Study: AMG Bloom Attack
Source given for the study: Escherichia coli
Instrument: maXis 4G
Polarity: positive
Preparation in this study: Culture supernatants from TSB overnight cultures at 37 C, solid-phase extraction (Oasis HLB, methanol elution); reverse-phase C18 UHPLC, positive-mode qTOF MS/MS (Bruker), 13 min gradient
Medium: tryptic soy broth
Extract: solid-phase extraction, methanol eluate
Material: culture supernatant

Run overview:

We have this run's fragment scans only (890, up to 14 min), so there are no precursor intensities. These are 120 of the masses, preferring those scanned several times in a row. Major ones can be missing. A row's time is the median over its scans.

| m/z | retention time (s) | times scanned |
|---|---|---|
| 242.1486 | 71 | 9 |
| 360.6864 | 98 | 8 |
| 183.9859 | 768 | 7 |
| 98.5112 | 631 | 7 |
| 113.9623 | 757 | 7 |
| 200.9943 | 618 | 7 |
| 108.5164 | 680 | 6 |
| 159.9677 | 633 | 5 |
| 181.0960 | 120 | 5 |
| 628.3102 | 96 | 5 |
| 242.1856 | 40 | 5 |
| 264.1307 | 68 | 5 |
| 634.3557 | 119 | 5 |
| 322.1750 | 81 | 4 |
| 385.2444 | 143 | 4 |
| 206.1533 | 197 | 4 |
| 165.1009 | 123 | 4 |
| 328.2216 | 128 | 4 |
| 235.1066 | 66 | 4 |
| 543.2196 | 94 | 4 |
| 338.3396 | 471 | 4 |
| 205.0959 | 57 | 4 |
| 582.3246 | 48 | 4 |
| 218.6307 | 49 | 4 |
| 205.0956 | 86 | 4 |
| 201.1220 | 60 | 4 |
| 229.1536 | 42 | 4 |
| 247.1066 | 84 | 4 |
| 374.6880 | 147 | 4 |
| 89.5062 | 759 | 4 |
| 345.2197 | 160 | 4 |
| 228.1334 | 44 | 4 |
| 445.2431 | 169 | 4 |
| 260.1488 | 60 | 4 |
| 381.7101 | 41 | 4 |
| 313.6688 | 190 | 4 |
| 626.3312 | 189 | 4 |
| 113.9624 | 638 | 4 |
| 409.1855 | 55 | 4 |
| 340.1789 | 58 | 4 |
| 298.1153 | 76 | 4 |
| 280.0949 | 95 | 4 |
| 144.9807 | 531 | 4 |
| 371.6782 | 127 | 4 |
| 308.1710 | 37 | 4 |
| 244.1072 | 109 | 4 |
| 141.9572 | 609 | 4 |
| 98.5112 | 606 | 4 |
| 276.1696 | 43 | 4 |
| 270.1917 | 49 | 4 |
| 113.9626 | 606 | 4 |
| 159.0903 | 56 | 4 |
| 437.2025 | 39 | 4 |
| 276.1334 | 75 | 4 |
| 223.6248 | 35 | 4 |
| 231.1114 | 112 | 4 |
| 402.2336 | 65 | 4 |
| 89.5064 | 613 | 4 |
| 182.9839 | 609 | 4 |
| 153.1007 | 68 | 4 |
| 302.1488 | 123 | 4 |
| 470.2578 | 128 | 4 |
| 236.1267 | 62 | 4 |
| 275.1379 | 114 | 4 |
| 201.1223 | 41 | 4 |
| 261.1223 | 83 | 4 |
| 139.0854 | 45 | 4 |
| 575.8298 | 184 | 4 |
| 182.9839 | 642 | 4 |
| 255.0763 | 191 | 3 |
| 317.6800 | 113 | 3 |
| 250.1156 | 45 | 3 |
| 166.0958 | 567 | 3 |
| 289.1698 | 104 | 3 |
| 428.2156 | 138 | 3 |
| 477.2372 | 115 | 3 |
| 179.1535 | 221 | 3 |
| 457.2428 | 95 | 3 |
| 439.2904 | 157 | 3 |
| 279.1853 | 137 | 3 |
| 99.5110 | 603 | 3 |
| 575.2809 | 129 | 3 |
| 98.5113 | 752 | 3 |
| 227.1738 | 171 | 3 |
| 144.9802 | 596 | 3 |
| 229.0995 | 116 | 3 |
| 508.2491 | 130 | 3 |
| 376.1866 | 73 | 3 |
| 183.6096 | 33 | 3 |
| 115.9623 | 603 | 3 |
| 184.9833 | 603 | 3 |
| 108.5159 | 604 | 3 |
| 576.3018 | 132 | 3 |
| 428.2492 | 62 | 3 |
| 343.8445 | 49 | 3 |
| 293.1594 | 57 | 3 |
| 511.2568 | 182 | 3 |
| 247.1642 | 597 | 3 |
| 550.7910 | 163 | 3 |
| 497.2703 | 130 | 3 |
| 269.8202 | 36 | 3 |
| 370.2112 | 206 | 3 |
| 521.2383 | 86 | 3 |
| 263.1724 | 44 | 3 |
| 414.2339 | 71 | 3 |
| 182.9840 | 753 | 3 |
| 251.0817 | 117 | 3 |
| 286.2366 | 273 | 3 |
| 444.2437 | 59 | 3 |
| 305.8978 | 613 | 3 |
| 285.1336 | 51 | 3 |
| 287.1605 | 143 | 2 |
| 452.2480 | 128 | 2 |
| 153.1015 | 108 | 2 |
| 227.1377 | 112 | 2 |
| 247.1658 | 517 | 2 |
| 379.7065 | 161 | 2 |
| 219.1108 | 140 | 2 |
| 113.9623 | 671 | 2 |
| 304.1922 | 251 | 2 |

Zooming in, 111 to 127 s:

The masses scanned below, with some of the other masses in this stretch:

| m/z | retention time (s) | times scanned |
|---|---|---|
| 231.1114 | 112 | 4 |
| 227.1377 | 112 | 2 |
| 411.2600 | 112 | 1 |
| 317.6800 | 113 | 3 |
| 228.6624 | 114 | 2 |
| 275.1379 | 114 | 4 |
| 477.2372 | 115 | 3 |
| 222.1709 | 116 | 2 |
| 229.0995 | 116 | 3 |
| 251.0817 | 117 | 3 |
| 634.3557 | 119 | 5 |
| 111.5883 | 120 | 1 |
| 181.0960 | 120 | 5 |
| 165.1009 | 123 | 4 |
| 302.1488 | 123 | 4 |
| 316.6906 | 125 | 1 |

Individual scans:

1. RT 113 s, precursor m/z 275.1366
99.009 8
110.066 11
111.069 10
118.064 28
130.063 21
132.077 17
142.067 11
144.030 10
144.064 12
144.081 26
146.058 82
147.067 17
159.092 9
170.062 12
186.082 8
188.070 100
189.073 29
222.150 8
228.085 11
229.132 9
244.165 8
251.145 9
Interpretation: Ion formula probably C15H19N2O3+.
Possible structures for C15H18N2O3 [M+H]+ (probability):
  3-(1H-indol-3-yl)-2-(2-methylpropanamido)propanoic acid, CC(C)C(=O)NC(Cc1c[nH]c2ccccc12)C(=O)O (29%)
  C4:0 N-Acyl Tryptophan, CCCC(=O)NC(Cc1c[nH]c2ccccc12)C(=O)O (in silico) (5%)
  something else (66%)
Peak formulas, by exact mass:
  99.009 = C4H3O3+
  118.064 = C8H8N+
  144.064 = C6H10NO3+
  144.081 = C10H10N+
  146.058 = C9H8NO+
  159.092 = C10H11N2+
  188.070 = C11H10NO2+
  229.132 = C14H17N2O+

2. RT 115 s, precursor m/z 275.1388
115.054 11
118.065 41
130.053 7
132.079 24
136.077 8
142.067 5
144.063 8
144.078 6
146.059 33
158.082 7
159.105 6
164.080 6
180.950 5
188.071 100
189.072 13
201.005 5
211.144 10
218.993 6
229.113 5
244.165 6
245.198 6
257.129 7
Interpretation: C15H19N2O3+; most likely C15H18N2O3 as [M+H]+. No structure assigned.
Possible structures for C15H18N2O3 [M+H]+ (probability):
  3-(1H-indol-3-yl)-2-(2-methylpropanamido)propanoic acid, CC(C)C(=O)NC(Cc1c[nH]c2ccccc12)C(=O)O (10%)
  something else (90%)
Peak formulas, by exact mass:
  115.054 = C9H7+
  118.065 = C8H8N+
  146.059 = C9H8NO+
  188.071 = C11H10NO2+
  257.129 = C15H17N2O2+

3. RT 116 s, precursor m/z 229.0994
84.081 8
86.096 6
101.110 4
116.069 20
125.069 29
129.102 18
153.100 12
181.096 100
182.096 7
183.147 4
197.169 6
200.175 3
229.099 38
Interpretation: C10H17N2O2S+; most likely C10H16N2O2S as [M+H]+. No structure assigned. Class: Carboxylic acids and derivatives.
Possible structures for C10H16N2O2S [M+H]+ (probability):
  cyclo(methionylpropyl), CSCCC1NC(=O)C2CCCN2C1=O (47%)
  something else (53%)
Peak formulas, by exact mass:
  84.081 = C5H10N+
  86.096 = C5H12N+
  116.069 = C5H10NO2+
  125.069 = C6H9N2O+
  129.102 = C6H13N2O+
  181.096 = C9H13N2O2+
  229.099 = C10H17N2O2S+ precursor

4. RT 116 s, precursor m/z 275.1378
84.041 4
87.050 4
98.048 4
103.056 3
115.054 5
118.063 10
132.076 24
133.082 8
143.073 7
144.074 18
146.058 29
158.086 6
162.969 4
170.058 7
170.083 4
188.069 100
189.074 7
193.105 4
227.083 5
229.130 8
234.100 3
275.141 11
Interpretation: C15H19N2O3+; most likely C15H18N2O3 as [M+H]+. No structure assigned. Class: Indoles and derivatives.
Possible structures for C15H18N2O3 [M+H]+ (probability):
  CC(=O)C(C)NC(Cc1c[nH]c2ccccc12)C(=O)O (in silico) (9%)
  3-(1H-indol-3-yl)-2-(2-methylpropanamido)propanoic acid, CC(C)C(=O)NC(Cc1c[nH]c2ccccc12)C(=O)O (8%)
  something else (83%)
Peak formulas, by exact mass:
  115.054 = C9H7+
  118.063 = C8H8N+
  188.069 = C11H10NO2+
  227.083 = C13H11N2O2+
  275.141 = C15H19N2O3+ precursor

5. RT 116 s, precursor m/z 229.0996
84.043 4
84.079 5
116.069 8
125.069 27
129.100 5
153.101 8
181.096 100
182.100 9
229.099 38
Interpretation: C10H17N2O2S+; most likely C10H16N2O2S as [M+H]+. No structure assigned. Class: Carboxylic acids and derivatives.
Possible structures for C10H16N2O2S [M+H]+ (probability):
  cyclo(methionylpropyl), CSCCC1NC(=O)C2CCCN2C1=O (47%)
  something else (53%)
Peak formulas, by exact mass:
  84.079 = C5H10N+
  116.069 = C5H10NO2+
  125.069 = C6H9N2O+
  153.101 = C8H13N2O+
  181.096 = C9H13N2O2+
  229.099 = C10H17N2O2S+ precursor

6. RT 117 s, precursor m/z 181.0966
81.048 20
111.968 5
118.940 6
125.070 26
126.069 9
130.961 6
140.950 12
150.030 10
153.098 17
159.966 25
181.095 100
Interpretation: Ion formula probably C9H13N2O2+. A better scan would help confirm this.

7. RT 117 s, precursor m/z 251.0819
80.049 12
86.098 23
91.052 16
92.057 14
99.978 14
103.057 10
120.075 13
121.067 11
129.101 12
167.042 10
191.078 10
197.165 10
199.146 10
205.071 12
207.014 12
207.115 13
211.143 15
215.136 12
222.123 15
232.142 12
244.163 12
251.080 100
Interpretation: Elutes with scan 3, and the two masses fit one molecule, C10H16N2O2S, as [M+H]+ there and [M+Na]+ here. So this ion is probably C10H16N2NaO2S+.

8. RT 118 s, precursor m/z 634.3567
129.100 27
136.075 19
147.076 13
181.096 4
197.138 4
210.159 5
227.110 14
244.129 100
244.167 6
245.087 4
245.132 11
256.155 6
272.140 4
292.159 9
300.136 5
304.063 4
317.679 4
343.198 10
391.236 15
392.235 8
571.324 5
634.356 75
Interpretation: C30H48N7O8+; most likely C30H47N7O8 as [M+H]+. No structure assigned. Class: Carboxylic acids and derivatives.
Possible structures for C30H47N7O8 [M+H]+ (probability):
  CC(C)C(NC(=O)C(CCCCN)NC(=O)C(N)Cc1ccc(O)cc1)C(=O)N1CCCC1C(=O)NC(CCC(N)=O)C(=O)O (in silico) (21%)
  CC(C)C(NC(=O)C(Cc1ccc(O)cc1)NC(=O)C(N)CCCCN)C(=O)N1CCCC1C(=O)NC(CCC(N)=O)C(=O)O (in silico) (4%)
  something else (75%)
Peak formulas, by exact mass:
  136.075 = C8H10NO+
  147.076 = C5H11N2O3+
  181.096 = C9H13N2O2+
  210.159 = C11H20N3O+
  245.087 = C8H13N4O5+
  272.140 = C15H18N3O2+
  292.159 = C10H22N5O5+
  571.324 = C29H43N6O6+
  634.356 = C30H48N7O8+ precursor

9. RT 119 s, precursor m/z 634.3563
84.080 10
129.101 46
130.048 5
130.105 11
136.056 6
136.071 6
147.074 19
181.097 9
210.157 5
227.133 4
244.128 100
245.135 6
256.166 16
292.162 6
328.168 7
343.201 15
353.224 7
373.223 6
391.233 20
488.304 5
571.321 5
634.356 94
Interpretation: C30H48N7O8+; most likely C30H47N7O8 as [M+H]+. No structure assigned. Class: Carboxylic acids and derivatives.
Possible structures for C30H47N7O8 [M+H]+ (probability):
  CC(C)C(NC(=O)C(CCCCN)NC(=O)C(N)Cc1ccc(O)cc1)C(=O)N1CCCC1C(=O)NC(CCC(N)=O)C(=O)O (in silico) (21%)
  CC(C)C(NC(=O)C(Cc1ccc(O)cc1)NC(=O)C(N)CCCCN)C(=O)N1CCCC1C(=O)NC(CCC(N)=O)C(=O)O (in silico) (4%)
  something else (75%)
Peak formulas, by exact mass:
  84.080 = C5H10N+
  129.101 = C6H13N2O+
  136.071 = C3H10N3O3+
  181.097 = C9H13N2O2+
  227.133 = C6H19N4O5+
  245.135 = C8H17N6O3+
  256.166 = C12H22N3O3+
  343.201 = C20H27N2O3+
  571.321 = C29H43N6O6+
  634.356 = C30H48N7O8+ precursor

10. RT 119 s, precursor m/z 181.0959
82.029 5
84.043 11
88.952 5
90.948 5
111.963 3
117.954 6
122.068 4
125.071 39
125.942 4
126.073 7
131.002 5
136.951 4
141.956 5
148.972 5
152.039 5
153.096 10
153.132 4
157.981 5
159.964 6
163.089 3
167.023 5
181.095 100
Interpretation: The ion is C9H13N2O2+. A better scan would help confirm this.

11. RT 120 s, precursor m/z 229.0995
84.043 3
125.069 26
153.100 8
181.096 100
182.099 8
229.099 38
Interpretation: [M+H]+ of C10H16N2O2S; a weak lead is cyclo(methionylpropyl), CSCCC1NC(=O)C2CCCN2C1=O or something close to it.
Peak formulas, by exact mass:
  125.069 = C6H9N2O+
  153.100 = C8H13N2O+
  181.096 = C9H13N2O2+
  229.099 = C10H17N2O2S+ precursor

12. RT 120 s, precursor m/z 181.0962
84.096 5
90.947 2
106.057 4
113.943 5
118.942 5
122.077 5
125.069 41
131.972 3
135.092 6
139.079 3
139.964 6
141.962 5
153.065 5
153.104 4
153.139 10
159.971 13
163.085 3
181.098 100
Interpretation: The ion is C9H13N2O2+. A better scan would help confirm this.

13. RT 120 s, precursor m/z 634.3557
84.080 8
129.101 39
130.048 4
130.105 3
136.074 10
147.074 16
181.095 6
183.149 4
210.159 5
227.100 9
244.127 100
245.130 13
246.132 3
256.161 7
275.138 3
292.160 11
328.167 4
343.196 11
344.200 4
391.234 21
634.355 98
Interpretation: C30H48N7O8+; most likely C30H47N7O8 as [M+H]+. No structure assigned. Class: Carboxylic acids and derivatives.
Possible structures for C30H47N7O8 [M+H]+ (probability):
  CC(C)C(NC(=O)C(CCCCN)NC(=O)C(N)Cc1ccc(O)cc1)C(=O)N1CCCC1C(=O)NC(CCC(N)=O)C(=O)O (in silico) (21%)
  CC(C)C(NC(=O)C(Cc1ccc(O)cc1)NC(=O)C(N)CCCCN)C(=O)N1CCCC1C(=O)NC(CCC(N)=O)C(=O)O (in silico) (4%)
  something else (75%)
Peak formulas, by exact mass:
  84.080 = C5H10N+
  129.101 = C6H13N2O+
  136.074 = C8H10NO+
  210.159 = C11H20N3O+
  256.161 = C7H22N5O5+
  292.160 = C10H22N5O5+
  634.355 = C30H48N7O8+ precursor

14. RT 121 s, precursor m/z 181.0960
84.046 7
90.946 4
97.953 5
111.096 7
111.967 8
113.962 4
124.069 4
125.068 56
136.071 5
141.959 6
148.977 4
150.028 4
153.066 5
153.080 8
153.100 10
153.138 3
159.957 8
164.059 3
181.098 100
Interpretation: The ion is C9H13N2O2+. A better scan would help confirm this.

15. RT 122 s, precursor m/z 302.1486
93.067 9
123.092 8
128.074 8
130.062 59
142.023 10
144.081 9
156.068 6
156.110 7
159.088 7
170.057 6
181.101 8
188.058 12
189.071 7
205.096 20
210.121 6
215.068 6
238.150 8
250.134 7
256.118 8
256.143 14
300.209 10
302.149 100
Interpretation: C16H20N3O3+; most likely C16H19N3O3 as [M+H]+. No structure assigned. A better scan would help confirm this.
Possible structures for C16H19N3O3 [M+H]+ (probability):
  prolyltryptophan, O=C(O)C(Cc1c[nH]c2ccccc12)NC(=O)C1CCCN1 (27%)
  something else (73%)
Peak formulas, by exact mass:
  93.067 = C2H9N2O2+
  123.092 = C7H11N2+
  142.023 = C4H4N3O3+
  144.081 = C10H10N+
  170.057 = C6H8N3O3+
  181.101 = C14H13+
  189.071 = C15H9+
  205.096 = C11H13N2O2+
  210.121 = C10H16N3O2+
  256.143 = C15H18N3O+
  302.149 = C16H20N3O3+ precursor

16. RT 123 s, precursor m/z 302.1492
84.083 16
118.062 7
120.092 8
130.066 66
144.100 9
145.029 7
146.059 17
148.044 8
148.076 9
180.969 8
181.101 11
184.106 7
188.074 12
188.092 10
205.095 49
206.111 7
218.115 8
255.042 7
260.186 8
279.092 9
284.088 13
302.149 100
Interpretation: Ion formula probably C16H20N3O3+.
Possible structures for C16H19N3O3 [M+H]+ (probability):
  prolyltryptophan, O=C(O)C(Cc1c[nH]c2ccccc12)NC(=O)C1CCCN1 (38%)
  something else (62%)
Peak formulas, by exact mass:
  130.066 = C9H8N+
  145.029 = C9H5O2+
  146.059 = C9H8NO+
  148.076 = C9H10NO+
  181.101 = C14H13+
  184.106 = C8H14N3O2+
  205.095 = C11H13N2O2+
  302.149 = C16H20N3O3+ precursor

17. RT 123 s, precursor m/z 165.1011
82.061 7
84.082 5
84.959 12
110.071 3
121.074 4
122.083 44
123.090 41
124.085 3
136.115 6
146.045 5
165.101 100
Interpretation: C9H13N2O+; most likely C9H12N2O as [M+H]+. No structure assigned. Class: Diazines.
Peak formulas, by exact mass:
  84.082 = C5H10N+
  123.090 = C7H11N2+
  165.101 = C9H13N2O+ precursor

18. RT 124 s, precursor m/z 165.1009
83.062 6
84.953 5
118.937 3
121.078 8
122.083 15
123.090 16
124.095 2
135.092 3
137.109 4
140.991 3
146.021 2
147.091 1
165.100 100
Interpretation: The ion is C9H13N2O+. A better scan would help confirm this.

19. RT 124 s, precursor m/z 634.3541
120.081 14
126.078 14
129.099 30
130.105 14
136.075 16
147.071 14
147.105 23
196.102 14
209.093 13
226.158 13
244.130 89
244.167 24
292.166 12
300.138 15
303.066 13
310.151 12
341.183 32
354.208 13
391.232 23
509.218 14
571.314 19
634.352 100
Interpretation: C30H48N7O8+; most likely C30H47N7O8 as [M+H]+. No structure assigned. Class: Carboxylic acids and derivatives. A better scan would help confirm this.
Possible structures for C30H47N7O8 [M+H]+ (probability):
  CC(C)C(NC(=O)C(CCCCN)NC(=O)C(N)Cc1ccc(O)cc1)C(=O)N1CCCC1C(=O)NC(CCC(N)=O)C(=O)O (in silico) (19%)
  CC(C)C(NC(=O)C(Cc1ccc(O)cc1)NC(=O)C(N)CCCCN)C(=O)N1CCCC1C(=O)NC(CCC(N)=O)C(=O)O (in silico) (3%)
  something else (78%)
Peak formulas, by exact mass:
  120.081 = C8H10N+
  136.075 = C8H10NO+
  209.093 = C10H13N2O3+
  226.158 = C16H20N+
  634.352 = C30H48N7O8+ precursor

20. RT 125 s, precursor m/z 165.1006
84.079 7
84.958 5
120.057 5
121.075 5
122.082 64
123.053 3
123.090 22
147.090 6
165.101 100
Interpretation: C9H13N2O+; most likely C9H12N2O as [M+H]+. No structure assigned.
Peak formulas, by exact mass:
  84.079 = C5H10N+
  121.075 = C7H9N2+
  147.090 = C9H11N2+
  165.101 = C9H13N2O+ precursor

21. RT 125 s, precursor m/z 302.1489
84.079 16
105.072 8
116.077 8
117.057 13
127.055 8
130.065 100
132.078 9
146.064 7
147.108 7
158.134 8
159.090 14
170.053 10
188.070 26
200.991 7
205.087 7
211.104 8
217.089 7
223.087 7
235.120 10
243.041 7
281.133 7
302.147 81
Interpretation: Ion formula probably C16H20N3O3+.
Peak formulas, by exact mass:
  84.079 = C5H10N+
  127.055 = C10H7+
  130.065 = C9H8N+
  159.090 = C10H11N2+
  188.070 = C11H10NO2+
  205.087 = C12H13O3+
  223.087 = C14H11N2O+
  302.147 = C16H20N3O3+ precursor

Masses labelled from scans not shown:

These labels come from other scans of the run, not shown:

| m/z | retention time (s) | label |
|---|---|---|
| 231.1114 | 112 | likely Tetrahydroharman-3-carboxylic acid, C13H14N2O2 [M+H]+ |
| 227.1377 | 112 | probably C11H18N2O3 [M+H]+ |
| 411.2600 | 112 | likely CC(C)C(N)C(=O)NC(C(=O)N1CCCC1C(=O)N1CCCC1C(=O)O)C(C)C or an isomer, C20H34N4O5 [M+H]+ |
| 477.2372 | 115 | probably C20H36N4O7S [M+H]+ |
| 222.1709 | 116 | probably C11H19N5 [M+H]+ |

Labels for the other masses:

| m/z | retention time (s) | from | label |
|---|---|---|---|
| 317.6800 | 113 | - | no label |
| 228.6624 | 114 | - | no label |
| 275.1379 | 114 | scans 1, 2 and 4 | probably C15H18N2O3 [M+H]+ |
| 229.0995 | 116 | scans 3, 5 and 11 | tentatively cyclo(methionylpropyl) or an isomer, C10H16N2O2S [M+H]+ |
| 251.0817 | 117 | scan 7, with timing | probably [M+Na]+ of the molecule that gives 229.0995 (tentatively cyclo(methionylpropyl) or an isomer) |
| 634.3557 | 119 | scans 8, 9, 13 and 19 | probably C30H47N7O8 [M+H]+ |
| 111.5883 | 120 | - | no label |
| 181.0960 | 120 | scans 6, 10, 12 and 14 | tentatively C9H13N2O2+ |
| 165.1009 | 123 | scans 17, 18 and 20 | probably C9H12N2O [M+H]+ |
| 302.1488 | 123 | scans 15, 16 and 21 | probably C16H19N3O3 [M+H]+ |
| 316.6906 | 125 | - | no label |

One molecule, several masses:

- At 116 s, 2 masses probably come from one molecule, tentatively cyclo(methionylpropyl) or an isomer (C10H16N2O2S): 229.0995 [M+H]+ and 251.0817 [M+Na]+.